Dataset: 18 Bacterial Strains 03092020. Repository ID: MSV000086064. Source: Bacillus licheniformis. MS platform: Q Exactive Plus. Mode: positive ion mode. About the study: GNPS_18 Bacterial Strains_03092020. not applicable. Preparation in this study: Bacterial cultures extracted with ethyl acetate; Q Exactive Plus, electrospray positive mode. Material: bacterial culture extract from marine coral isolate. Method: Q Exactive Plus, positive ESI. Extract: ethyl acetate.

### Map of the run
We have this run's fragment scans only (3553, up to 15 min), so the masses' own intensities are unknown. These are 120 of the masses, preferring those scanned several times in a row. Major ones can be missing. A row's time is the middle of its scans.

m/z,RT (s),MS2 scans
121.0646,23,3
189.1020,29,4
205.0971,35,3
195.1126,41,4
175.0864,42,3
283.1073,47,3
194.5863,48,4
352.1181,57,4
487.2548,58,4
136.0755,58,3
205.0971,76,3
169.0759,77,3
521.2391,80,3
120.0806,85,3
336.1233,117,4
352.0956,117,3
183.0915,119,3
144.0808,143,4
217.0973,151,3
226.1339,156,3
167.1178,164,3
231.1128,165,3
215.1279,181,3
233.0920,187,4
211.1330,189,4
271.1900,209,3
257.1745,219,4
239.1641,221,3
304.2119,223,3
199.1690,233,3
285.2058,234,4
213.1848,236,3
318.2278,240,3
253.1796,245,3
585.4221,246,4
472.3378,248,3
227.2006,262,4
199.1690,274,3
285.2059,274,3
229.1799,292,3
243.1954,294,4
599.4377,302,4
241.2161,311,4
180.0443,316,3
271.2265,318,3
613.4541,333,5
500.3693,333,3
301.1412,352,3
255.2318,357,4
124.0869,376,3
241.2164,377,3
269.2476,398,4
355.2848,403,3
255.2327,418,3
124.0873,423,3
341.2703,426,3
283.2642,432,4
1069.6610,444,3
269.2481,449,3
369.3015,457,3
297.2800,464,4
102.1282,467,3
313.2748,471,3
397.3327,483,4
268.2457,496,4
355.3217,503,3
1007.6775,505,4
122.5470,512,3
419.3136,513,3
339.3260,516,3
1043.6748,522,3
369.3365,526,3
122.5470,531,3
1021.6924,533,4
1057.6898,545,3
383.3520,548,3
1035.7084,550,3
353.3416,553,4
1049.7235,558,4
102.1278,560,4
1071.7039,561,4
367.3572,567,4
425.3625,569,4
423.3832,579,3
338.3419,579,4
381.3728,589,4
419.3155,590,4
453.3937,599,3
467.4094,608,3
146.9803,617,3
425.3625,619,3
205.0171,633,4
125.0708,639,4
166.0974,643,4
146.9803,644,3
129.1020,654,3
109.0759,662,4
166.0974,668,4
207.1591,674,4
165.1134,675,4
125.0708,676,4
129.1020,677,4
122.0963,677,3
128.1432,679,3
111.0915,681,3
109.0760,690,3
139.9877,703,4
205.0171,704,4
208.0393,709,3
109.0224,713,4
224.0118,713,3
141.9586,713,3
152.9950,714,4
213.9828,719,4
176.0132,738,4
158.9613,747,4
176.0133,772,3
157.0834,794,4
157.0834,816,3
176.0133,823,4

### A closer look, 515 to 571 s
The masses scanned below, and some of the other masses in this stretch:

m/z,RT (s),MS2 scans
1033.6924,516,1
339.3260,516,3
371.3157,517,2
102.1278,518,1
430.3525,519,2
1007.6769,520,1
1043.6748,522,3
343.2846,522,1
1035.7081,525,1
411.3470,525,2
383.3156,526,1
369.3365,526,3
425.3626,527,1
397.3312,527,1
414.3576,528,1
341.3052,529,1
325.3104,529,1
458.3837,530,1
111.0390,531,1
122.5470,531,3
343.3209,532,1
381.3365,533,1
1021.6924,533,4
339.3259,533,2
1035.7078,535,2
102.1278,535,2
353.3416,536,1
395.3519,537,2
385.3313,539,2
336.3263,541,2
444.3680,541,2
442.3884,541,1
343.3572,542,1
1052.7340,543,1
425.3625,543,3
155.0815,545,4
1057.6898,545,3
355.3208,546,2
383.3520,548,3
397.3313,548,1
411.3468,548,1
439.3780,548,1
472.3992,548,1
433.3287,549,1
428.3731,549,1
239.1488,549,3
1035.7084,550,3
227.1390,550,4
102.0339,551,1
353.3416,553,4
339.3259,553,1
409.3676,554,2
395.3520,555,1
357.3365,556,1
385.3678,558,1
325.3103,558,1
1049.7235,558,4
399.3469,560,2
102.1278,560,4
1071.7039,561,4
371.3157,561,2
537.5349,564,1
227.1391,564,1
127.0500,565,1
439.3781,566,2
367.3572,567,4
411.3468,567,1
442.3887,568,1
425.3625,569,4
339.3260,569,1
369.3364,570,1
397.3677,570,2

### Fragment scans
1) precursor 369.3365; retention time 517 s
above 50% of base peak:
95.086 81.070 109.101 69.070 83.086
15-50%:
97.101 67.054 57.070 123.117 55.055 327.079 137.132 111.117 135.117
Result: Fragment formulas: 109.101 C8H13+, 97.101 C7H13+, 95.086 C7H11+, 83.086 C6H11+, 81.070 C6H9+, 69.070 C5H9+. Ion formula C23H45O3+; adduct and structure open.

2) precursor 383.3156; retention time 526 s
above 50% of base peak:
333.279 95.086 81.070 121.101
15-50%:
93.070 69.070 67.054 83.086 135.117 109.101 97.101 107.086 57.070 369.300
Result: Assigned ions: 333.279 C22H37O2+, 95.086 C7H11+. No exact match. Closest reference: FA 18:1;O methyl ester ([M+H-H2O]+ 295.2632), shifted by +88.0524 (+C4H8O2). Ion formula C23H43O4+. The link is tentative.

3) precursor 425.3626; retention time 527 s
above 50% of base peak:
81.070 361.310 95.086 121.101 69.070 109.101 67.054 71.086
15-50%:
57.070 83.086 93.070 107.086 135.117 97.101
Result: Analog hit: MG 24:1 | [M+H]+ | delta -16.0313 | -CH4. That gives C26H48O4 ([M+H]+). Treat the relationship as a lead only.

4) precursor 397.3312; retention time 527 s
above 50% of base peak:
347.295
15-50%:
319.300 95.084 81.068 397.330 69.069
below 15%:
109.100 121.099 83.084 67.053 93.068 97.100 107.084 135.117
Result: Ion formula C24H45O4+; adduct and structure open. Another ion of the same compound would help confirm this.

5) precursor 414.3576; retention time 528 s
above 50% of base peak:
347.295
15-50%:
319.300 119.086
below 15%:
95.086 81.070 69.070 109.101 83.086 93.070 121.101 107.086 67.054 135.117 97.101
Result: Assigned ions: 347.295 C23H39O2+, 319.300 C22H39O+, 119.086 C9H11+, 95.086 C7H11+, 81.070 C6H9+, 69.070 C5H9+. Ion formula C24H48NO4+; adduct and structure open.

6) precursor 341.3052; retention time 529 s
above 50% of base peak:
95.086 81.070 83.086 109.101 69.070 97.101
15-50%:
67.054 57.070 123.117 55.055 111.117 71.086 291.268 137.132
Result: Peaks explained: 109.101 C8H13+, 97.101 C7H13+, 95.086 C7H11+, 83.086 C6H11+, 81.070 C6H9+, 69.070 C5H9+. Ion formula C21H41O3+; adduct and structure open.

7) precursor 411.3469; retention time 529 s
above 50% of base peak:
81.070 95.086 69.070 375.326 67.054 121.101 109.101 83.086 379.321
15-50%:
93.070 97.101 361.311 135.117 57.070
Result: Fragments: 121.101 C9H13+, 109.101 C8H13+, 95.086 C7H11+, 81.070 C6H9+, 69.070 C5H9+, 67.054 C5H7+. Level 3: related to MG 24:1, with -C2H6 (-30.0470 Da). Likely C25H46O4, observed as [M+H]+. The scaffold is a hypothesis.

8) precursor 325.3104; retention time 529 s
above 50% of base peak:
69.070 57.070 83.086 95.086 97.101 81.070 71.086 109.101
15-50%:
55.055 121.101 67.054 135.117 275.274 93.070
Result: Fragments: 95.086 C7H11+, 83.086 C6H11+, 69.070 C5H9+, 57.070 C4H9+. Likely the lipid FA 21:1 (C21H40O2, [M+H]+).

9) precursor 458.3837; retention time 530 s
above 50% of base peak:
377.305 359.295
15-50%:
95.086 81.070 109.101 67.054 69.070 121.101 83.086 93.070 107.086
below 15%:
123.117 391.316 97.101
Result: Assigned ions: 377.305 C24H41O3+, 359.295 C24H39O2+, 95.086 C7H11+, 81.070 C6H9+. Ion formula C26H52NO5+; adduct and structure open.

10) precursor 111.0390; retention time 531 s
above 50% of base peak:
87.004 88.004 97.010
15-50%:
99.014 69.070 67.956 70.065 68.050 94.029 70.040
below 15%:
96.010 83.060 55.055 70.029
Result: No confident formula. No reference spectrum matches.

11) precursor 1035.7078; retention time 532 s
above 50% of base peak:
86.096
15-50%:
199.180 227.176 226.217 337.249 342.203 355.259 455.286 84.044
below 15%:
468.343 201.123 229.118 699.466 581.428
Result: Ion C53H95N8O12+, likely [M+H]+ of C53H94N8O12; structure open. Likely class: Peptidomimetics.
Structure candidates for C53H94N8O12 [M+H]+, most likely first: Lichenysin G15, CCC(C)C1NC(=O)C(CC(C)C)NC(=O)C(CC(=O)O)NC(=O)C(C(C)C)NC(=O)C(CC(C)C)NC(=O)C(CC(C)C)NC(=O)C(CCC(N)=O)NC(=O)CC(CCCCCCCCCC(C)C)OC1=O (0.28); Bacilohydrin A, CCC(C)CCCCCCCCC1CC(=O)NC(CCC(N)=O)C(=O)NC(CC(C)C)C(=O)NC(CC(C)C)C(=O)NC(C(C)C)C(=O)NC(CC(=O)O)C(=O)NC(CC(C)C)C(=O)NC(C(C)CC)C(=O)O1 (0.27); Halobacillin, CCCCCCCCCCCCC1CC(=O)NC(CCC(N)=O)C(=O)NC(CC(C)C)C(=O)NC(CC(C)C)C(=O)NC(C(C)C)C(=O)NC(CC(=O)O)C(=O)NC(CC(C)C)C(=O)NC(C(C)CC)C(=O)O1 (0.15); something else (0.30)

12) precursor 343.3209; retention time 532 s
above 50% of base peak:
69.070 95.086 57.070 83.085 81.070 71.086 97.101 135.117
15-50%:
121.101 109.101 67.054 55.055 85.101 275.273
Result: Ion C21H43O3+, likely [M+H]+ of C21H42O3; structure open. Likely class: Fatty Acyls.
Structure candidates for C21H42O3 [M+H]+, most likely first: methyl 14-hydroxyicosanoate, CCCCCCC(O)CCCCCCCCCCCCC(=O)OC (0.10); methyl 11-hydroxyicosanoate, CCCCCCCCCC(O)CCCCCCCCCC(=O)OC (0.07); methyl 15-hydroxyicosanoate, CCCCCC(O)CCCCCCCCCCCCCC(=O)OC (0.05); methyl 12-hydroxyicosanoate, CCCCCCCCC(O)CCCCCCCCCCC(=O)OC (0.04); Methyl 20-hydroxyeicosanoate, COC(=O)CCCCCCCCCCCCCCCCCCCO (0.04); something else (0.70)

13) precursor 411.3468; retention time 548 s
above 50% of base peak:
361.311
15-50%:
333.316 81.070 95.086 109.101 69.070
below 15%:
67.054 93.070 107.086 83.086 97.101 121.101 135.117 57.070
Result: Fragment formulas: 361.311 C24H41O2+, 333.316 C23H41O+, 95.086 C7H11+, 81.070 C6H9+. Ion formula C25H47O4+; adduct and structure open.

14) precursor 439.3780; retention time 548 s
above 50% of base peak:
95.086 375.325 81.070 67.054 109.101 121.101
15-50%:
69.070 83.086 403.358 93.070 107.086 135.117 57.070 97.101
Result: Peaks explained: 109.101 C8H13+, 95.086 C7H11+, 81.070 C6H9+, 67.054 C5H7+. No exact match. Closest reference: MG 24:1 ([M+H]+ 441.3938), shifted by -2.0157 (-H2). Formula C27H50O4, [M+H]+. The scaffold is a hypothesis.

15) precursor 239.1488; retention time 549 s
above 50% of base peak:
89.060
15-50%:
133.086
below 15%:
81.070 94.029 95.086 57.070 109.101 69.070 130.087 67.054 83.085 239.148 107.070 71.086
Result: Assigned product ions: 133.086 C6H13O3+, 89.060 C4H9O2+, 81.070 C6H9+. Likely pentaethylene glycol, OCCOCCOCCOCCOCCO (C10H22O6, [M+H]+). Likely class: Organooxygen compounds.
Structure candidates for C10H22O6 [M+H]+, most likely first: pentaethylene glycol, OCCOCCOCCOCCOCCO (0.86); something else (0.14)

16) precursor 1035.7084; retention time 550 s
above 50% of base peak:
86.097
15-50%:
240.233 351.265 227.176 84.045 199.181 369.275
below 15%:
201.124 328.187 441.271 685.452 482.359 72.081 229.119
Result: Fragment formulas: 351.265 C20H35N2O3+, 240.233 C15H30NO+, 227.176 C12H23N2O2+, 86.097 C5H12N+. Tentatively Halobacillin, CCCCCCCCCCCCC1CC(=O)NC(CCC(N)=O)C(=O)NC(CC(C)C)C(=O)NC(CC(C)C)C(=O)NC(C(C)C)C(=O)NC(CC(=O)O)C(=O)NC(CC(C)C)C(=O)NC(C(C)CC)C(=O)O1 or a related isomer (C53H94N8O12, [M+H]+). Likely class: Peptidomimetics.

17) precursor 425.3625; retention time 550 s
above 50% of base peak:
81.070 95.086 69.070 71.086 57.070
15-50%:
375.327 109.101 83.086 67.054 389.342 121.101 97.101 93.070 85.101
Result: Peaks explained: 109.101 C8H13+, 95.086 C7H11+, 81.070 C6H9+, 71.086 C5H11+, 69.070 C5H9+, 57.070 C4H9+. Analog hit: MG 24:1 | [M+H]+ | delta -16.0313 | -CH4. That gives C26H48O4 ([M+H]+). The link is tentative.

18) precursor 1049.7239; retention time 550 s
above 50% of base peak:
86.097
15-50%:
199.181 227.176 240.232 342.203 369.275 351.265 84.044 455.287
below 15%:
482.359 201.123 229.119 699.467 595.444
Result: Peaks explained: 240.232 C15H30NO+, 227.176 C12H23N2O2+, 199.181 C11H23N2O+, 86.097 C5H12N+. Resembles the [M+H]+ spectrum of Surfactin D (CC(C)CCCCCCCCCCC1CC(=O)NC(CCC(=O)O)C(=O)NC(CC(C)C)C(=O)NC(CC(C)C)C(=O)NC(C(C)C)C(=O)NC(CC(=O)O)C(=O)NC(CC(C)C)C(=O)NC(CC(C)C)C(=O)O1, m/z 1050.7061); the precursor differs by +HN -O. That gives C54H96N8O12 ([M+H]+). Suggests O replaced by NH (such as acid to amide). The formula is firmer than the structure.

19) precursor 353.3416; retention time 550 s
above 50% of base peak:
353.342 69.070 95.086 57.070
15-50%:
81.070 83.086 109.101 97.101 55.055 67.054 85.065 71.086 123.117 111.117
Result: Assigned product ions: 95.086 C7H11+, 81.070 C6H9+, 69.070 C5H9+, 57.070 C4H9+. Likely the lipid FA 23:1 (C23H44O2, [M+H]+).

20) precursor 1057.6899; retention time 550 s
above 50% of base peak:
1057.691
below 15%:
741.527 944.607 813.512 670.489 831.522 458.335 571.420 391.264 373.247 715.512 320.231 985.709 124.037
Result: Comes out with scan 16, and the two masses fit one molecule, C53H94N8O12, as [M+H]+ there and [M+Na]+ here. Tentatively Halobacillin, CCCCCCCCCCCCC1CC(=O)NC(CCC(N)=O)C(=O)NC(CC(C)C)C(=O)NC(CC(C)C)C(=O)NC(C(C)C)C(=O)NC(CC(=O)O)C(=O)NC(CC(C)C)C(=O)NC(C(C)CC)C(=O)O1 or a related isomer (C53H94N8O12, [M+Na]+). Likely class: Peptidomimetics.

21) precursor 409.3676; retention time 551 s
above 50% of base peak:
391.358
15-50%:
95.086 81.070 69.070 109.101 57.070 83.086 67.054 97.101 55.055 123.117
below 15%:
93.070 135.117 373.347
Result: Assigned product ions: 391.358 C26H47O2+, 95.086 C7H11+. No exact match. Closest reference: FA 22:1 ([M+H]+ 339.3258), shifted by +70.0419 (+C4H6O). That gives C26H48O3 ([M+H]+). The formula is firmer than the structure.

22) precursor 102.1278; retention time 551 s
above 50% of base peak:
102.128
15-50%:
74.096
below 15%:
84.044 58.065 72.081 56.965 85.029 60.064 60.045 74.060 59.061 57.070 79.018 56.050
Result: Losses from the precursor: C2H4 to 74.096. Assigned product ions: 74.096 C4H12N+, 72.081 C4H10N+, 58.065 C3H8N+, 57.070 C4H9+. Likely Triethylamine, CCN(CC)CC (C6H15N, [M+H]+).

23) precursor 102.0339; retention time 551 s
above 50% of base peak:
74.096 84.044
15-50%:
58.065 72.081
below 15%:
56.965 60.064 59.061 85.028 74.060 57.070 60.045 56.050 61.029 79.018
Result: No confident formula. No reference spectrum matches.

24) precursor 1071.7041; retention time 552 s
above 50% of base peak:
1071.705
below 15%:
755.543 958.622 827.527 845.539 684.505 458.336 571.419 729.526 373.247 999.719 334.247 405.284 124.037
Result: Elutes with scan 18, and the two masses fit one molecule, C54H96N8O12, as [M+H]+ there and [M+Na]+ here. Assigned product ions: 458.336 C25H45N3NaO3+, 334.247 C17H33N3NaO2+. Tentatively Lichenysin-G8a, CCC(C)CCCCCCCCC1CC(=O)NC(CCC(N)=O)C(=O)NC(CC(C)C)C(=O)NC(CC(C)C)C(=O)NC(C(C)CC)C(=O)NC(CC(=O)O)C(=O)NC(CC(C)C)C(=O)NC(C(C)CC)C(=O)O1 or a related isomer (C54H96N8O12, [M+Na]+). Likely class: Peptidomimetics.

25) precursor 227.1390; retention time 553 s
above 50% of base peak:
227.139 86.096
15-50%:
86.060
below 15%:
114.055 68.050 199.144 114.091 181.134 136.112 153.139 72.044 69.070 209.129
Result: Fragment formulas: 199.144 C10H19N2O2+, 114.091 C6H12NO+, 114.055 C5H8NO2+, 86.096 C5H12N+, 86.060 C4H8NO+, 68.050 C4H6N+. Neutral formula C11H18N2O3 ([M+H]+); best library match cyclo(L-Leu-L-4-Hyp), SMILES C12CC(O)CN1C(=O)C(CC(C)C)NC2=O. A positional isomer or stereoisomer could give the same spectrum. Belongs to Organic acids and derivatives > Carboxylic acids and derivatives.

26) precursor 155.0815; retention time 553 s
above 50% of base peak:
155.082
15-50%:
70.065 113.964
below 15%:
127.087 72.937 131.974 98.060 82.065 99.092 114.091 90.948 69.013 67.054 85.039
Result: Losses from the precursor: CO to 127.087. Assigned ions: 127.087 C6H11N2O+, 98.060 C5H8NO+, 70.065 C4H8N+. [M+H]+ of C7H10N2O2; probably Cyclo-prolylglycine, O=C1NCC(=O)N2CCCC12 or a near isomer. Likely class: Carboxylic acids and derivatives.

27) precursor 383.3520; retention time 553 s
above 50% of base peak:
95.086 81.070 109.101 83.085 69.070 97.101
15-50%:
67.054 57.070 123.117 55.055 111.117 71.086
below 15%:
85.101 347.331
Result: Peaks explained: 95.086 C7H11+, 81.070 C6H9+. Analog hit: FA 22:1 | [M+H]+ | delta +44.0262 | +C2H4O. Likely C24H46O3, observed as [M+H]+.

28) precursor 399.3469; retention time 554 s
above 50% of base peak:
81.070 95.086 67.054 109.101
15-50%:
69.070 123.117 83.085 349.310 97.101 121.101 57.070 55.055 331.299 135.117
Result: Assigned product ions: 95.086 C7H11+, 81.070 C6H9+. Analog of FA 18:1;O2; mass difference +84.0939, +C6H12. Ion C24H47O4+, neutral C24H46O4. Suggests C6H12 more (longer chain). Treat the relationship as a lead only.

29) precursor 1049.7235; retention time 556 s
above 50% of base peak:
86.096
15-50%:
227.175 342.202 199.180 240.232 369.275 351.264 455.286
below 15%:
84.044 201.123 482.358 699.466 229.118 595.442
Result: Appears at about the same time as scan 24, and the two masses fit one molecule, C54H96N8O12, as [M+Na]+ there and [M+H]+ here. The ion is then C54H97N8O12+.

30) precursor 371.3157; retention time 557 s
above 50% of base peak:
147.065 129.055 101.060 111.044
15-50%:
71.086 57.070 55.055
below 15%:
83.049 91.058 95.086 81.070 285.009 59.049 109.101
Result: Fragments: 147.065 C6H11O4+, 129.055 C6H9O3+. [M+H]+ of C22H42O4. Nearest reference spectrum Di(2-ethylhexyl) adipate, CCCCC(CC)COC(=O)CCCCC(=O)OCC(CC)CCCC; the fit is partial, so an isomer is as likely. Belongs to Fatty Acyls.

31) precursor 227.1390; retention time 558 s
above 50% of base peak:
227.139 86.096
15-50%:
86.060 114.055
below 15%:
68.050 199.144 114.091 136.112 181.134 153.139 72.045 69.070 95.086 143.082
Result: Fragment formulas: 114.055 C5H8NO2+, 86.096 C5H12N+, 86.060 C4H8NO+, 68.050 C4H6N+. Putatively cyclo(L-Leu-L-4-Hyp) (C11H18N2O3, [M+H]+): C12CC(O)CN1C(=O)C(CC(C)C)NC2=O No standard was run, so an isomer is possible. Compound class: Organic acids and derivatives / Carboxylic acids and derivatives.

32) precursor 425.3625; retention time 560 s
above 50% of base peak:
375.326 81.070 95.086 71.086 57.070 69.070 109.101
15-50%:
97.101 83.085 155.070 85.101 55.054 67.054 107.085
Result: Fragments: 95.086 C7H11+, 81.070 C6H9+, 71.086 C5H11+, 57.070 C4H9+. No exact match. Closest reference: MG 24:1 ([M+H]+ 441.3938), shifted by -16.0313 (-CH4). So [M+H]+ of C26H48O4. The link is tentative.

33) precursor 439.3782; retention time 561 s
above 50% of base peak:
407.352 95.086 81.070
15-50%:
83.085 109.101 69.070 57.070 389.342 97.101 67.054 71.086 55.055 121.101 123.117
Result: Peaks explained: 95.086 C7H11+, 81.070 C6H9+. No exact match. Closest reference: MG 24:1 ([M+H]+ 441.3938), shifted by -2.0157 (-H2). Ion C27H51O4+, neutral C27H50O4. Suggests two fewer hydrogens (one more ring or double bond). Treat the relationship as a lead only.

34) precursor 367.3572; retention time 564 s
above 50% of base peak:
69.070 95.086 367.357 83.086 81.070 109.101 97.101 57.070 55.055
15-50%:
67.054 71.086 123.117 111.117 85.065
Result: Fragments: 95.086 C7H11+, 69.070 C5H9+. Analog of FA 22:1; mass difference +28.0313, +C2H4. Formula C24H46O2, [M+H]+. Most simply C2H4 more (chain two carbons longer, or two methyls), position undetermined.

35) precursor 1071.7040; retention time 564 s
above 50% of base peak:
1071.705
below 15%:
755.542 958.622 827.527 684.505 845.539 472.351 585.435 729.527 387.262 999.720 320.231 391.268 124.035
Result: This mass peaks at the same time as that of scan 18, and the two masses fit one molecule, C54H96N8O12, as [M+H]+ there and [M+Na]+ here. The ion is then C54H96N8NaO12+.

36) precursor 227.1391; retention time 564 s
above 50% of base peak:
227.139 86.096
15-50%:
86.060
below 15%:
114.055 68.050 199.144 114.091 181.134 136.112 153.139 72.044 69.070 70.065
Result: Fragment formulas: 114.055 C5H8NO2+, 86.096 C5H12N+, 86.060 C4H8NO+, 68.050 C4H6N+. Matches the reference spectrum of cyclo(L-Leu-L-4-Hyp). Formula C11H18N2O3, ion [M+H]+, structure C12CC(O)CN1C(=O)C(CC(C)C)NC2=O. Stereochemistry is not determined. Class: Organic acids and derivatives > Carboxylic acids and derivatives.

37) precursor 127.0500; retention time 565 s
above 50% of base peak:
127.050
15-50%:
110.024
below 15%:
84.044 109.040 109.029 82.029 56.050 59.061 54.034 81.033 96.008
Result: [M+H]+, C5H6N2O2, Cc1cnc(O)nc1O, Thymine [level 2]. Belongs to Organoheterocyclic compounds / Diazines.

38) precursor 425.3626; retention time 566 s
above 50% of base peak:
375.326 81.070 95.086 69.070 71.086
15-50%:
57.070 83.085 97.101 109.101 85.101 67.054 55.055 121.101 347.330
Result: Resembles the [M+H]+ spectrum of MG 24:1 (m/z 441.3938); the precursor differs by -CH4. So [M+H]+ of C26H48O4. The link is tentative.

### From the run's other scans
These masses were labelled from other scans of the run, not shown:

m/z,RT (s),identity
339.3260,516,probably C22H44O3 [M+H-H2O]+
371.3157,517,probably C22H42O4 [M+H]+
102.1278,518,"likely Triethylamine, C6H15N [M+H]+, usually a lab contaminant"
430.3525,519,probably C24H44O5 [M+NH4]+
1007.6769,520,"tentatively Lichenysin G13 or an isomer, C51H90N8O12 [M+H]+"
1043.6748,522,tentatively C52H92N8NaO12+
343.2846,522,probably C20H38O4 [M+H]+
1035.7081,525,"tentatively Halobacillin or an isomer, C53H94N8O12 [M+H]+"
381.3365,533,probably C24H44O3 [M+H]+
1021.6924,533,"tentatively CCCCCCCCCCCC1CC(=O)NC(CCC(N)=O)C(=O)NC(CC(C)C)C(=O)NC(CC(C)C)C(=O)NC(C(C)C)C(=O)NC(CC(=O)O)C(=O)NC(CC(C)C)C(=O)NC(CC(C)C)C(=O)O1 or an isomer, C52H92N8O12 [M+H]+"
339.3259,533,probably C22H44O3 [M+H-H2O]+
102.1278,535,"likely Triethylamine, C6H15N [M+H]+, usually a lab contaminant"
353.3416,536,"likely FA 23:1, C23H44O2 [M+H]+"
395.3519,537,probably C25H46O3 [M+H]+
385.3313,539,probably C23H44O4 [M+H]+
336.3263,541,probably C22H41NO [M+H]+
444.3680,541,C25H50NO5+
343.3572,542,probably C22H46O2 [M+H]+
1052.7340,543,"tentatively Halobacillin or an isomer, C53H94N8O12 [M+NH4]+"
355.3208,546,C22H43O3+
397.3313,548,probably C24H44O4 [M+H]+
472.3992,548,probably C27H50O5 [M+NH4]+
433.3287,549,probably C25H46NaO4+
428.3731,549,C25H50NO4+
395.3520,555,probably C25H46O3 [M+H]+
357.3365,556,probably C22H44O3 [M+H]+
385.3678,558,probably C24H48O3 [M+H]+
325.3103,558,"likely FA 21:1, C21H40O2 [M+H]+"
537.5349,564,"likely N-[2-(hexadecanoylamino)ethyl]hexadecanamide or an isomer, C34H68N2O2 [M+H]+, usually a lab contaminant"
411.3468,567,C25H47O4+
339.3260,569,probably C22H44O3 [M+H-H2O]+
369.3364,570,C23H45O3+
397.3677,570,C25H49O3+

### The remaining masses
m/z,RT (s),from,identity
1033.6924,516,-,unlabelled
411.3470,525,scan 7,probably C25H46O4 [M+H]+
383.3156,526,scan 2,C23H43O4+
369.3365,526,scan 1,C23H45O3+
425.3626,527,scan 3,probably C26H48O4 [M+H]+
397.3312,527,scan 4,probably C24H45O4+
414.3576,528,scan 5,C24H48NO4+
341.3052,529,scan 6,C21H41O3+
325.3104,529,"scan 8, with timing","likely FA 21:1, C21H40O2 [M+H]+, though it may just be [M+H-H2O]+ of the molecule that gives 343.3209 (C21H42O3)"
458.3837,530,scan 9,C26H52NO5+
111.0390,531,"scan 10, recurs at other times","unlabelled (perhaps background, or a peak's tail)"
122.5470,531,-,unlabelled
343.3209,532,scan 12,probably C21H42O3 [M+H]+
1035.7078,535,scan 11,probably C53H94N8O12 [M+H]+
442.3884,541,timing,probably [M+NH4]+ of the molecule that gives 425.3625 (C26H48O4)
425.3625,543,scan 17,probably C26H48O4 [M+H]+
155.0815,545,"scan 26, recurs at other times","likely Cyclo-prolylglycine or an isomer, C7H10N2O2 [M+H]+ (perhaps background, or a peak's tail)"
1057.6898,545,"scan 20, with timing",probably [M+Na]+ of the molecule that gives 1035.7084 (tentatively Halobacillin or an isomer)
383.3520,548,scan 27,probably C24H46O3 [M+H]+
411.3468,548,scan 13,C25H47O4+
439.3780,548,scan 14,probably C27H50O4 [M+H]+
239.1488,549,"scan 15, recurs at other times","likely pentaethylene glycol, C10H22O6 [M+H]+, usually a lab contaminant (perhaps background, or a peak's tail)"
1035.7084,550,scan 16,"tentatively Halobacillin or an isomer, C53H94N8O12 [M+H]+"
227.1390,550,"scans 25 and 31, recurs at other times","putatively cyclo(L-Leu-L-4-Hyp) or an isomer, C11H18N2O3 [M+H]+ (perhaps background, or a peak's tail)"
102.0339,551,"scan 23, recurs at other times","unlabelled (perhaps background, or a peak's tail)"
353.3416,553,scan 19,"likely FA 23:1, C23H44O2 [M+H]+"
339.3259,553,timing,probably [M+H-H2O]+ of the molecule that gives 357.3365 (C22H44O3)
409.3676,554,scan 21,probably C26H48O3 [M+H]+
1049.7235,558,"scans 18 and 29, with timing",probably [M+H]+ of the molecule that gives 1071.7039 (tentatively Lichenysin-G8a or an isomer)
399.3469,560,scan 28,C24H47O4+
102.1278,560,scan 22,"likely Triethylamine, C6H15N [M+H]+, usually a lab contaminant"
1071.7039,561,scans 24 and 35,"tentatively Lichenysin-G8a or an isomer, C54H96N8O12 [M+Na]+"
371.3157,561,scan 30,"tentatively Di(2-ethylhexyl) adipate or an isomer, C22H42O4 [M+H]+, usually a lab contaminant"
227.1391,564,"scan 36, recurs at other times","putatively cyclo(L-Leu-L-4-Hyp) or an isomer, C11H18N2O3 [M+H]+ (perhaps background, or a peak's tail)"
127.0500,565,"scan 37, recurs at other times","putatively Thymine, C5H6N2O2 [M+H]+ (perhaps background, or a peak's tail)"
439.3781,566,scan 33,probably C27H50O4 [M+H]+
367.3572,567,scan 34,probably C24H46O2 [M+H]+
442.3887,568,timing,probably [M+NH4]+ of the molecule that gives 425.3625 (C26H48O4)
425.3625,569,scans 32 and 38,probably C26H48O4 [M+H]+

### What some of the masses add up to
- At 543 s, 2 masses probably come from one molecule, C26H48O4: 425.3625 [M+H]+ and 442.3884 [M+NH4]+.
- At 550 s, 2 masses probably come from one molecule, tentatively Halobacillin or an isomer (C53H94N8O12): 1035.7084 [M+H]+ and 1057.6898 [M+Na]+.
- At 556 s, 2 masses probably come from one molecule, C22H44O3: 357.3365 [M+H]+ and 339.3259 [M+H-H2O]+.
- At 561 s, 2 masses probably come from one molecule, tentatively Lichenysin-G8a or an isomer (C54H96N8O12): 1071.7039 [M+Na]+ and 1049.7235 [M+H]+.
- At 569 s, 2 masses probably come from one molecule, C26H48O4: 425.3625 [M+H]+ and 442.3887 [M+NH4]+.